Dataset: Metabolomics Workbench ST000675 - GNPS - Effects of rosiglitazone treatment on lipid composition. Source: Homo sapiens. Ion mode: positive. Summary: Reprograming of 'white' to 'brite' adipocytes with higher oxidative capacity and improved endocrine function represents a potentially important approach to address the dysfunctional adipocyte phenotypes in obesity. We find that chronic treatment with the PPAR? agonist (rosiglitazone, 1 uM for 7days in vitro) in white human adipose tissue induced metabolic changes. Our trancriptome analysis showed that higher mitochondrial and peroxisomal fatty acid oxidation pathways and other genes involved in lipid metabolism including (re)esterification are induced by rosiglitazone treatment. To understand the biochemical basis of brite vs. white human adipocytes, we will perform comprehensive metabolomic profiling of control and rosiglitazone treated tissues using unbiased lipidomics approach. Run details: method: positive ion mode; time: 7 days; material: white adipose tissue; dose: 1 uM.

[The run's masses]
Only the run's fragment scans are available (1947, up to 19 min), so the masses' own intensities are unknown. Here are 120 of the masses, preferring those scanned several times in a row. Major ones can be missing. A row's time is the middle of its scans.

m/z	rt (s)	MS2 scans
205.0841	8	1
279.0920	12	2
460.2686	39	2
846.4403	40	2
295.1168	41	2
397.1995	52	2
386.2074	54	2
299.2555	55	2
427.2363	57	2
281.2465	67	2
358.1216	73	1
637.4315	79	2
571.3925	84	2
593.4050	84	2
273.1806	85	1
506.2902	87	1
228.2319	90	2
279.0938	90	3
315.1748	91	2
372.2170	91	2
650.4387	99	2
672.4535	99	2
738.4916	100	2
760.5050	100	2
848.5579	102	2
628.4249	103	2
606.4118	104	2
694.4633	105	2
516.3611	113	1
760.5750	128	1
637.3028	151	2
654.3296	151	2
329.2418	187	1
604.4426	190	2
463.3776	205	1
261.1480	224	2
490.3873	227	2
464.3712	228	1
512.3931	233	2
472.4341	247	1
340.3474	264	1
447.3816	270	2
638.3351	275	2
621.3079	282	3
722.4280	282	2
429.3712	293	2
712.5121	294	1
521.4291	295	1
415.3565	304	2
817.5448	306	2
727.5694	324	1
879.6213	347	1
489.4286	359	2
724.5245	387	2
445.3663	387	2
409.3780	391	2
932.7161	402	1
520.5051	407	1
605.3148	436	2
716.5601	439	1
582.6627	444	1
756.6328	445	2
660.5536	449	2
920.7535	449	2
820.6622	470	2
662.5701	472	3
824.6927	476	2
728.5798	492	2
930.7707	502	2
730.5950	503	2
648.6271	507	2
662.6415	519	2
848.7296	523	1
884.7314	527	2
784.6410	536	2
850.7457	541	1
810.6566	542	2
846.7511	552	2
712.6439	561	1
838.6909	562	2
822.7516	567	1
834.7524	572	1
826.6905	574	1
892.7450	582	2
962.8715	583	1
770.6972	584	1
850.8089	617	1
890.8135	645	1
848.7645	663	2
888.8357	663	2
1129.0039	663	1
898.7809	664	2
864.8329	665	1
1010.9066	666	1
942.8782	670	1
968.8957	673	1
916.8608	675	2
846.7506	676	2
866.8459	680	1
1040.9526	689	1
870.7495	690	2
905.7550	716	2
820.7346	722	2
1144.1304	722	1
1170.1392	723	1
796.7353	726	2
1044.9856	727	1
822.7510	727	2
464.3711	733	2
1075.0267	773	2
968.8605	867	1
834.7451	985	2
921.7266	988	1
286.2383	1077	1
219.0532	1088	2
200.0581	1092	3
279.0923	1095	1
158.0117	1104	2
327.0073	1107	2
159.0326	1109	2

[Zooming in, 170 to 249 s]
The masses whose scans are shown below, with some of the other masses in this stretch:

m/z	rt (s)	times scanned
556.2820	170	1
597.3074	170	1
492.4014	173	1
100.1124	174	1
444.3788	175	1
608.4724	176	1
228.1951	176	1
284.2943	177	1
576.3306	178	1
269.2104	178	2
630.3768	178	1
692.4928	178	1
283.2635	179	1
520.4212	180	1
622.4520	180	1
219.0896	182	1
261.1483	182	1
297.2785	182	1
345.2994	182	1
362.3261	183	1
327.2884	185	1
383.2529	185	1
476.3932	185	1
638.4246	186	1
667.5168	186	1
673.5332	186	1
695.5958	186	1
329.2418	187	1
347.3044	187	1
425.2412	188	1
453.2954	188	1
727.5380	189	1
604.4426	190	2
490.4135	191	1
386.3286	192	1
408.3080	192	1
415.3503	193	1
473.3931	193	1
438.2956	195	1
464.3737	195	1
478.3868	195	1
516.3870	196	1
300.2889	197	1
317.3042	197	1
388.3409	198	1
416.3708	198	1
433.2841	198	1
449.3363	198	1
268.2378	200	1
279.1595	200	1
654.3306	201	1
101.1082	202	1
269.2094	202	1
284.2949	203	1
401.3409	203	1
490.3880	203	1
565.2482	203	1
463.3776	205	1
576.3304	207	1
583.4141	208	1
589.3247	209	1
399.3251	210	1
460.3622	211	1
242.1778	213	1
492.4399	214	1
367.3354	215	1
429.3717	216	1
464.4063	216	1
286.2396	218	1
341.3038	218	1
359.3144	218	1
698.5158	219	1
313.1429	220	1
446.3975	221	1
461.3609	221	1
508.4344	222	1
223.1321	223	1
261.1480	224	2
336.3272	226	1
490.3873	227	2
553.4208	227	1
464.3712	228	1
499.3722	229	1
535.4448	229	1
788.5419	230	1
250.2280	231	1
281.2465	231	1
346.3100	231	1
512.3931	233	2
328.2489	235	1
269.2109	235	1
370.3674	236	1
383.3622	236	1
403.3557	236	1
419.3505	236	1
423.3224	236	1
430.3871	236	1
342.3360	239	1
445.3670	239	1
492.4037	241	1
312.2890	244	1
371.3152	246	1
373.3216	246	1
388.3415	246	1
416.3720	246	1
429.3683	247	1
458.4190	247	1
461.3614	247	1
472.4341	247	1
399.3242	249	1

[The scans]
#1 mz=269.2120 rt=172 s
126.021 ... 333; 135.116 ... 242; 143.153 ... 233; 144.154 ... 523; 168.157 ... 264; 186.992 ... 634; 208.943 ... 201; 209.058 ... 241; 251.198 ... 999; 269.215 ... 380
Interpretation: No annotation.

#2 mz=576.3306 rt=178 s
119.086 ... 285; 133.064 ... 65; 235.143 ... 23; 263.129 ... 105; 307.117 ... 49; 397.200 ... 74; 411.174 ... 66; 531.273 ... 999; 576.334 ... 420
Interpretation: Precursor loses C2H7N to 531.273. Small ions: 119.086 C9H11+.

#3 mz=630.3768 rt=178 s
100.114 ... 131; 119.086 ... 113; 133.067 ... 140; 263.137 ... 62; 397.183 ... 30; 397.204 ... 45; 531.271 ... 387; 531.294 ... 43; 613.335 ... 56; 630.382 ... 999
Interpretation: Small ions: 119.086 C9H11+.

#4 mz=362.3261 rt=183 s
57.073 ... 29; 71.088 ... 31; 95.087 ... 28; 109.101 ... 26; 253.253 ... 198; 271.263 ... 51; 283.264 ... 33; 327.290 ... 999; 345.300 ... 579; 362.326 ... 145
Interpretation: Precursor loses NH3 to 345.300, H2O + NH3 to 327.290. Assigned ions: 345.300 C20H41O4+, 327.290 C20H39O3+. Likely the lipid MG 17:0 (C20H40O4, [M+NH4]+). Estimated probability 0.83.

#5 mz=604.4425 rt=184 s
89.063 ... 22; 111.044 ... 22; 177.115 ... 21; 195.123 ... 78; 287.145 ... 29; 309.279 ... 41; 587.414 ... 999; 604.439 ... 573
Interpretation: Ranked ion formulas (unconfirmed): C36H59N3NaO3+ 0.10.

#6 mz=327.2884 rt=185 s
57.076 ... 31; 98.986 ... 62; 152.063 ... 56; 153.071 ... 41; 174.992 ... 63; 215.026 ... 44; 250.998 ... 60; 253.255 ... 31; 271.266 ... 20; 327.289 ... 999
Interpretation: Ion formula probably C20H39O3+. This ion alone may not settle the call.

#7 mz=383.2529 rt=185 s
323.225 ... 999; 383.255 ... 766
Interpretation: Comes out with scan 4, and together they fit one molecule, C20H40O4, as [M+NH4]+ there and [M+K]+ here. So this ion is probably C20H40KO4+.

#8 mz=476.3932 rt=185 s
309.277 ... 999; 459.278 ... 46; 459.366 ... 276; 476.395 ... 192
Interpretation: The ion is C26H54NO6+. A better scan would help confirm this. Much of the strong signal is not assigned to this ion.

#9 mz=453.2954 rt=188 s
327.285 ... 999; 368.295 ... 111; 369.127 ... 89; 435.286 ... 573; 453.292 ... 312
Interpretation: Precursor loses H2O to 435.286. Ion formula probably C24H46KO5+. This ion alone may not settle the call.

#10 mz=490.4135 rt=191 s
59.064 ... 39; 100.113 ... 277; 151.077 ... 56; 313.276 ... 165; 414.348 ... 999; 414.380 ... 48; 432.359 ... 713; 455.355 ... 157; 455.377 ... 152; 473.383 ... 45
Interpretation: Precursor loses H2O + NH3 to 455.377. Small ions: 100.113 C6H14N+.

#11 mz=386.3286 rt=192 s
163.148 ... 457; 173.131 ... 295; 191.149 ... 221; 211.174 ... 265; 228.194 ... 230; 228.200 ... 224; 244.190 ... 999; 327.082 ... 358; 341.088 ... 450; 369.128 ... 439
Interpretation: Unknown.

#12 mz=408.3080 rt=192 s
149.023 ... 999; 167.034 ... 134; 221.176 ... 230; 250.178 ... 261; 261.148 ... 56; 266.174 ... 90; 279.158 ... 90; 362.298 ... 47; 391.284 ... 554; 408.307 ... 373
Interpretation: Assigned product ions: 391.284 C24H39O4+, 250.178 C15H24NO2+, 221.176 C11H25O4+, 149.023 C8H5O3+. The ion is C24H42NO4+. Estimated probability 0.99. Likely class: Benzene and substituted derivatives.

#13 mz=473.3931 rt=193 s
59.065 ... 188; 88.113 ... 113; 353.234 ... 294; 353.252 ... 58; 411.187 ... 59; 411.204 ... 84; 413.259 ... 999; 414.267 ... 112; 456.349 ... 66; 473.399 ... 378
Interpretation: Ion formula probably C26H53N2O5+. This ion alone may not settle the call.

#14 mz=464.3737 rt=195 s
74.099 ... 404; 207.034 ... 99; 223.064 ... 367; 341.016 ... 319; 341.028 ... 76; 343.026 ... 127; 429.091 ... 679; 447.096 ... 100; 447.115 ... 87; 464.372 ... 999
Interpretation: Reads as siloxane background ion. Estimated probability 0.95.

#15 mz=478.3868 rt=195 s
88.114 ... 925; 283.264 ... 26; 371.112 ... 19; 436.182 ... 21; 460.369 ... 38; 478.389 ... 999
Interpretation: Ion formula probably C29H52NO4+. A better scan would help confirm this.

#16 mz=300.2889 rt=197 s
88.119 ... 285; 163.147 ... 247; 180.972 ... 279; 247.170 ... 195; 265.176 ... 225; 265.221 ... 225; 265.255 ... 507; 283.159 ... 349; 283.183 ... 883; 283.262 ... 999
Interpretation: Precursor loses NH3 to 283.262, H2O + NH3 to 265.255. Fragment formulas: 283.262 C18H35O2+, 265.255 C18H33O+. The ion is C18H38NO2+. Much of the strong signal is not assigned to this ion.

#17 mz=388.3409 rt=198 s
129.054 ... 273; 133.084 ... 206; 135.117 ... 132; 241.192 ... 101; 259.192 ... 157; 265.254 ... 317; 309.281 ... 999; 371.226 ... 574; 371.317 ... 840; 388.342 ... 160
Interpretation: Precursor loses NH3 to 371.317. Fragment formulas: 371.317 C22H43O4+, 309.281 C20H37O2+, 129.054 C6H9O3+. Tentatively 2-(2-hydroxyethoxy)ethyl (Z)-octadec-9-enoate, CCCCCCCCC=CCCCCCCCC(=O)OCCOCCO or a related isomer (C22H42O4, [M+NH4]+). Estimated probability 0.55. Likely class: Fatty Acyls.

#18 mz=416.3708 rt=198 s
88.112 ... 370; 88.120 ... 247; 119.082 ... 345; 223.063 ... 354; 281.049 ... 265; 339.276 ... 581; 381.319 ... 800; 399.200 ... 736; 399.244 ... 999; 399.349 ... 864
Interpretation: Ion formula probably C24H50NO4+. The call may need more than this one scan. Much of the strong signal is not assigned to this ion.

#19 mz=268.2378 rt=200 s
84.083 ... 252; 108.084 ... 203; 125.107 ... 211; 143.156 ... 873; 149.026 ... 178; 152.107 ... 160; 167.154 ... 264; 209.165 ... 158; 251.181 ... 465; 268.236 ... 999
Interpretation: Precursor loses C3H9N to 209.165. Small ions: 143.156 C8H19N2+.

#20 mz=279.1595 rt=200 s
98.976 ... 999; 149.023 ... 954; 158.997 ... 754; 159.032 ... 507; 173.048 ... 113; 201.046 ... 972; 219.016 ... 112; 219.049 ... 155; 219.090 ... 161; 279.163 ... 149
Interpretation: Ion formula probably C16H23O4+. Possibly formed in the source.

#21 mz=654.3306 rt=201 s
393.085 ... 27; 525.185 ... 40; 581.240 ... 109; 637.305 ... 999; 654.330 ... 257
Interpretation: Precursor loses NH3 to 637.305. Ion formula probably C33H54NO8P2+. The call may need more than this one scan. Estimated probability 0.53.
Candidates for C33H50O8P2 [M+NH4]+, with the chance of each:
  0.25 CC(C)(C)c1ccc(OP2(=O)OCC3(CO2)COP(=O)(Oc2ccc(C(C)(C)C)cc2C(C)(C)C)OC3)c(C(C)(C)C)c1
  0.75 none of these

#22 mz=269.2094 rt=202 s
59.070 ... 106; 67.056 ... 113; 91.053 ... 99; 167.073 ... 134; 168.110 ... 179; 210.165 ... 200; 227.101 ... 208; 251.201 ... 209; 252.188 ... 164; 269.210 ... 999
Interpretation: Precursor loses H2O to 251.201. Ion formula probably C16H29O3+. This ion alone may not settle the call.

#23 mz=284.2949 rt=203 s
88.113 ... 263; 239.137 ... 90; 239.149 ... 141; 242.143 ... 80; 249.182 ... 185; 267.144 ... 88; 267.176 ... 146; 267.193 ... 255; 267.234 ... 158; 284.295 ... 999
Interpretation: Ion formula probably C18H38NO+.

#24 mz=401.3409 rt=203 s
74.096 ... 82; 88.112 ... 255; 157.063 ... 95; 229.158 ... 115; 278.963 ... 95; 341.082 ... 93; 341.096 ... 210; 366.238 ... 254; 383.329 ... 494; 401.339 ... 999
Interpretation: Fragment formulas: 383.329 C27H43O+, 229.158 C16H21O+. Ion formula probably C27H45O2+.

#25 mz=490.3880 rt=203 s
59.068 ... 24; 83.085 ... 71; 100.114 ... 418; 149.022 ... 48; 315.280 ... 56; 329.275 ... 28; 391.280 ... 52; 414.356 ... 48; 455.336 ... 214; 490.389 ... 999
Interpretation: The ion is C30H52NO4+. A better scan would help confirm this.

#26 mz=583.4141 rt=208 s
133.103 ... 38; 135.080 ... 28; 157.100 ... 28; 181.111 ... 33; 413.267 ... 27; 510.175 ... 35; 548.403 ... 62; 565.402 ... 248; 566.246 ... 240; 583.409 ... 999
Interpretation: Small ions: 133.103 C10H13+.

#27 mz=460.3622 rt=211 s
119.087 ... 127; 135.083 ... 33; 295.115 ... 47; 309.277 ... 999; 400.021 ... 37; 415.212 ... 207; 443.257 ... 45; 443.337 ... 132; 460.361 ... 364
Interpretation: Precursor loses NH3 to 443.337. Ranked ion formulas (unconfirmed): C25H50NO6+ 0.52. The first would be C25H46O6 as [M+NH4]+. Under C25H50NO6+: fragment formulas: 443.337 C25H47O6+, 309.277 C20H37O2+.

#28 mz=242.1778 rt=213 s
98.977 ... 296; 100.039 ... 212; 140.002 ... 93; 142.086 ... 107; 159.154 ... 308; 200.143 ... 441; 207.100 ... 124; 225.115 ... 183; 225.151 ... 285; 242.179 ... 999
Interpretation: Unassigned.

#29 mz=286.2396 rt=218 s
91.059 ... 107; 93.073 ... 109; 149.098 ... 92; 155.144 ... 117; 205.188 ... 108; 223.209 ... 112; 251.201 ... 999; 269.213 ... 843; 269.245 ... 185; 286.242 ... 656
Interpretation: Precursor loses NH3 to 269.213.

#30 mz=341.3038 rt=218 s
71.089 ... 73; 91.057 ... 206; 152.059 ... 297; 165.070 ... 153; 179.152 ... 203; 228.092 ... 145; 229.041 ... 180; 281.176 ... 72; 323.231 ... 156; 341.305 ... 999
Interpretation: Ion formula probably C21H41O3+. The call may need more than this one scan.

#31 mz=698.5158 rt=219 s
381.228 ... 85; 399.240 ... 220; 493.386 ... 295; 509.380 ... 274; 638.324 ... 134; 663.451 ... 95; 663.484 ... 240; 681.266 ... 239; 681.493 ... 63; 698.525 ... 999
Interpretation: Precursor loses NH3 to 681.493, H2O + NH3 to 663.484.

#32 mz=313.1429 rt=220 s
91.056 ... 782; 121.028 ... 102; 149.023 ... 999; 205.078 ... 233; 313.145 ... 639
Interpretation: Assigned product ions: 149.023 C8H5O3+, 121.028 C7H5O2+, 91.056 C7H7+. Likely formula C19H20O4 ([M+H]+, ion C19H21O4+). Estimated probability 0.90. Likely class: Benzene and substituted derivatives.
Candidates for C19H20O4 [M+H]+, with the chance of each:
  0.47 Benzyl butyl phthalate, CCCCOC(=O)c1ccccc1C(=O)OCc1ccccc1
  0.18 Neopentyl glycol dibenzoate, CC(C)(COC(=O)c1ccccc1)COC(=O)c1ccccc1
  0.35 none of these

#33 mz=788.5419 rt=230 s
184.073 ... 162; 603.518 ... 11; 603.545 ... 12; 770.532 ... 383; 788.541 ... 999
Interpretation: Likely formula C42H78NO10P ([M+H]+, ion C42H79NO10P+). Estimated probability 0.95.

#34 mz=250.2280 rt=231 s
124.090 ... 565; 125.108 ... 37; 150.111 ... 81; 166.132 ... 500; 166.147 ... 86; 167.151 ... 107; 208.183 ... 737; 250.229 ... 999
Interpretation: Precursor loses C3H6 to 208.183. Small ions: 125.108 C7H13N2+.

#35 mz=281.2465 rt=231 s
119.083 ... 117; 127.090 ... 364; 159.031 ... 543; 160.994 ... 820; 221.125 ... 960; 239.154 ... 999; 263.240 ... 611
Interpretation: Likely formula C18H32O2 ([M+H]+, ion C18H33O2+).

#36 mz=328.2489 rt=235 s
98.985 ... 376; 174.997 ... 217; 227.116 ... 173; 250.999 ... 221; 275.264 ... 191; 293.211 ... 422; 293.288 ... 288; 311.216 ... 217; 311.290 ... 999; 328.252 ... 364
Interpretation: No annotation.

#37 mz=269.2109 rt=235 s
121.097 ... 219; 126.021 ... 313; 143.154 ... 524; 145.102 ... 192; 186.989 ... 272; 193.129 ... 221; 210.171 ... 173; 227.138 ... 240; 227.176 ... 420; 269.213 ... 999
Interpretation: Unknown.

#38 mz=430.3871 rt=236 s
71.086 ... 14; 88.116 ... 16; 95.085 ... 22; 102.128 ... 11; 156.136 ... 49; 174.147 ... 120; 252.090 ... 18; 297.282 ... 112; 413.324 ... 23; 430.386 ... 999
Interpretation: The ion is C25H52NO4+. A better scan would help confirm this.

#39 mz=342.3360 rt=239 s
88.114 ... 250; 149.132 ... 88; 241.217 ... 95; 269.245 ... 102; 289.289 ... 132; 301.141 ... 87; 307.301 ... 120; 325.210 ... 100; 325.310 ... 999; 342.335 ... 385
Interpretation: Assigned ions: 325.310 C21H41O2+, 307.301 C21H39O+, 289.289 C21H37+, 241.217 C15H29O2+. The ion is C21H44NO2+. Estimated probability 0.94.

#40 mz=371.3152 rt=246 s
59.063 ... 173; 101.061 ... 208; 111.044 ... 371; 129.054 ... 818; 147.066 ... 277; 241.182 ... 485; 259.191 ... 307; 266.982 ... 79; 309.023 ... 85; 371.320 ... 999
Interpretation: Fragments: 259.191 C14H27O4+, 241.182 C14H25O3+, 147.066 C6H11O4+, 129.054 C6H9O3+, 111.044 C6H7O2+. Tentative: Di(2-ethylhexyl) adipate (C22H42O4, [M+H]+), CCCCC(CC)COC(=O)CCCCC(=O)OCC(CC)CCCC, or a close isomer.

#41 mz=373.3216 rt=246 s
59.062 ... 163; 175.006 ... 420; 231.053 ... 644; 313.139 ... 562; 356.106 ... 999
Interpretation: Ion formula probably C22H43O4+. The selected precursor is its M+2 isotope peak.

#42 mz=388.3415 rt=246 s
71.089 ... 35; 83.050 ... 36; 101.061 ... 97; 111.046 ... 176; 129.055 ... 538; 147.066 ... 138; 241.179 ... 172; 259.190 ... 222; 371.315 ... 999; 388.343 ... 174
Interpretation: Elutes with scan 40, and the two masses fit one molecule, C22H42O4, as [M+H]+ there and [M+NH4]+ here. Fragment formulas: 371.315 C22H43O4+, 259.190 C14H27O4+, 147.066 C6H11O4+, 129.055 C6H9O3+, 101.061 C5H9O2+. Likely Di(2-ethylhexyl) adipate, CCCCC(CC)COC(=O)CCCCC(=O)OCC(CC)CCCC (C22H42O4, [M+NH4]+). Estimated probability 0.85.
Candidates for C22H42O4 [M+NH4]+, with the chance of each:
  0.85 Di(2-ethylhexyl) adipate, CCCCC(CC)COC(=O)CCCCC(=O)OCC(CC)CCCC
  0.07 Dioctyl adipate, CCCCCCCCOC(=O)CCCCC(=O)OCCCCCCCC
  0.08 none of these

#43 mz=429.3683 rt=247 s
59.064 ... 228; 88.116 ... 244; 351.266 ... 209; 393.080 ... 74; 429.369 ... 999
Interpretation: Ion formula probably C24H49N2O4+. This ion alone may not settle the call.

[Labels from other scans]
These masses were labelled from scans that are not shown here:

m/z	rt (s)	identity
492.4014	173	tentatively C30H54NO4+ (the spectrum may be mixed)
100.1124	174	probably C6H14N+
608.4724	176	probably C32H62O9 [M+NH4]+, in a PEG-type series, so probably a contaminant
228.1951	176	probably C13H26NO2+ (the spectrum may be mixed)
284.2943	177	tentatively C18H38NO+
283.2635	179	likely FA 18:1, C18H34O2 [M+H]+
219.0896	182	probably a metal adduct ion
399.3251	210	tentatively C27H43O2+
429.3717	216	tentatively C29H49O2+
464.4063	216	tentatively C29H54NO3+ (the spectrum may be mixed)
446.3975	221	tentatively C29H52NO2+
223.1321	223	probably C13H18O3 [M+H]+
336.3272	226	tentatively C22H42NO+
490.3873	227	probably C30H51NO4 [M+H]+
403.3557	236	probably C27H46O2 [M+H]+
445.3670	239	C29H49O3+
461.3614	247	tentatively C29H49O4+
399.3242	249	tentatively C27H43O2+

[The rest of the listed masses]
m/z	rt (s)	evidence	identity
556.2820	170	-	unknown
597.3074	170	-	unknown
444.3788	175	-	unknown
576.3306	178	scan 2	unknown
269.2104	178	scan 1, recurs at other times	unknown (perhaps background, or a peak's tail)
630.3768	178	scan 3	unknown
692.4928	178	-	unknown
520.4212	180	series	probably a PEG-type polymer or detergent, in a series 44.026 Da apart in neutral mass
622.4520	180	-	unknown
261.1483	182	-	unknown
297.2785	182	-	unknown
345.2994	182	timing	probably [M+H]+ of the molecule that gives 362.3261 (likely MG 17:0)
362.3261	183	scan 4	likely MG 17:0, C20H40O4 [M+NH4]+
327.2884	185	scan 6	tentatively C20H39O3+
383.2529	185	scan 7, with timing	probably [M+K]+ of the molecule that gives 362.3261 (likely MG 17:0)
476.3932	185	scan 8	probably C26H54NO6+ (the spectrum may be mixed), in a PEG-type series, so probably a contaminant
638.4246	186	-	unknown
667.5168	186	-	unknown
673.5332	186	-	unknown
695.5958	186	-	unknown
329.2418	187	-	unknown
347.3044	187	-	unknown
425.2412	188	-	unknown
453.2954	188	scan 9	tentatively C24H46KO5+
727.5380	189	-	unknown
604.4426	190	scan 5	unknown
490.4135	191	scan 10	unknown
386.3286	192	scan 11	unknown
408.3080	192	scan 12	C24H42NO4+
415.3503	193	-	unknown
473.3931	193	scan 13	tentatively C26H53N2O5+
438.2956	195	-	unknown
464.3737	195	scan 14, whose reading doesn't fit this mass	unknown
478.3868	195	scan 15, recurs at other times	tentatively C29H52NO4+ (perhaps background, or a peak's tail)
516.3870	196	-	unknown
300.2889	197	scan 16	probably C18H38NO2+ (the spectrum may be mixed)
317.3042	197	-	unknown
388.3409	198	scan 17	tentatively 2-(2-hydroxyethoxy)ethyl (Z)-octadec-9-enoate or an isomer, C22H42O4 [M+NH4]+, usually a lab contaminant
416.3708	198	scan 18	tentatively C24H50NO4+ (the spectrum may be mixed)
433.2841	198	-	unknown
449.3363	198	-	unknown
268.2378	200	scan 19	unknown
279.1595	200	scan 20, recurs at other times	tentatively C16H23O4+ (perhaps background, or a peak's tail)
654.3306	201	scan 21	tentatively C33H54NO8P2+
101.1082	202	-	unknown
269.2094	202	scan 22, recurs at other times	tentatively C16H29O3+ (perhaps background, or a peak's tail)
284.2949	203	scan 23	tentatively C18H38NO+
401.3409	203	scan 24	tentatively C27H45O2+
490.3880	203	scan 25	probably C30H52NO4+
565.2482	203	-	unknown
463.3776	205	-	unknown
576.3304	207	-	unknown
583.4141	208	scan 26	unknown
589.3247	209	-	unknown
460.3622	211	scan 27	unknown
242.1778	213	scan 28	unknown
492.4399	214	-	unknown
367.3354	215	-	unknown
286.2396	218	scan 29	unknown
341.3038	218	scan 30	tentatively C21H41O3+
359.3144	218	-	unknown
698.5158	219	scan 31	unknown
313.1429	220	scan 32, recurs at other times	probably C19H20O4 [M+H]+ (perhaps background, or a peak's tail)
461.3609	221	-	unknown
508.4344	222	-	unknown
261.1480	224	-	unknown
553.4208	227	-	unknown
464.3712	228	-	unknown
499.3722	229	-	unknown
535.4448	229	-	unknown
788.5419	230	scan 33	probably C42H78NO10P [M+H]+
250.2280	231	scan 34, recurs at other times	unknown (perhaps background, or a peak's tail)
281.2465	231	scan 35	probably C18H32O2 [M+H]+
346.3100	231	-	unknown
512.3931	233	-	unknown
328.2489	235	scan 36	unknown
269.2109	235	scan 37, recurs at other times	unknown (perhaps background, or a peak's tail)
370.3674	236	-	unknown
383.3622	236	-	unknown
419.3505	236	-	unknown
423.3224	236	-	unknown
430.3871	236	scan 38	probably C25H52NO4+
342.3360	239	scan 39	C21H44NO2+
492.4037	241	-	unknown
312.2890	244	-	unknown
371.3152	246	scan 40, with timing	probably [M+H]+ of the molecule that gives 388.3415 (likely Di(2-ethylhexyl) adipate), usually a lab contaminant
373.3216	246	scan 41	perhaps an isotope peak of C22H43O4+
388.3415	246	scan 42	likely Di(2-ethylhexyl) adipate, C22H42O4 [M+NH4]+, usually a lab contaminant
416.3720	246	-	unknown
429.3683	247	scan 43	tentatively C24H49N2O4+
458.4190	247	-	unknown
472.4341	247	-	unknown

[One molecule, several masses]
- At 183 s, 3 masses probably come from one molecule, likely MG 17:0 (C20H40O4): 362.3261 [M+NH4]+, 345.2994 [M+H]+ and 383.2529 [M+K]+.
- At 246 s, 2 masses probably come from one molecule, likely Di(2-ethylhexyl) adipate (C22H42O4), usually a lab contaminant: 388.3415 [M+NH4]+ and 371.3152 [M+H]+.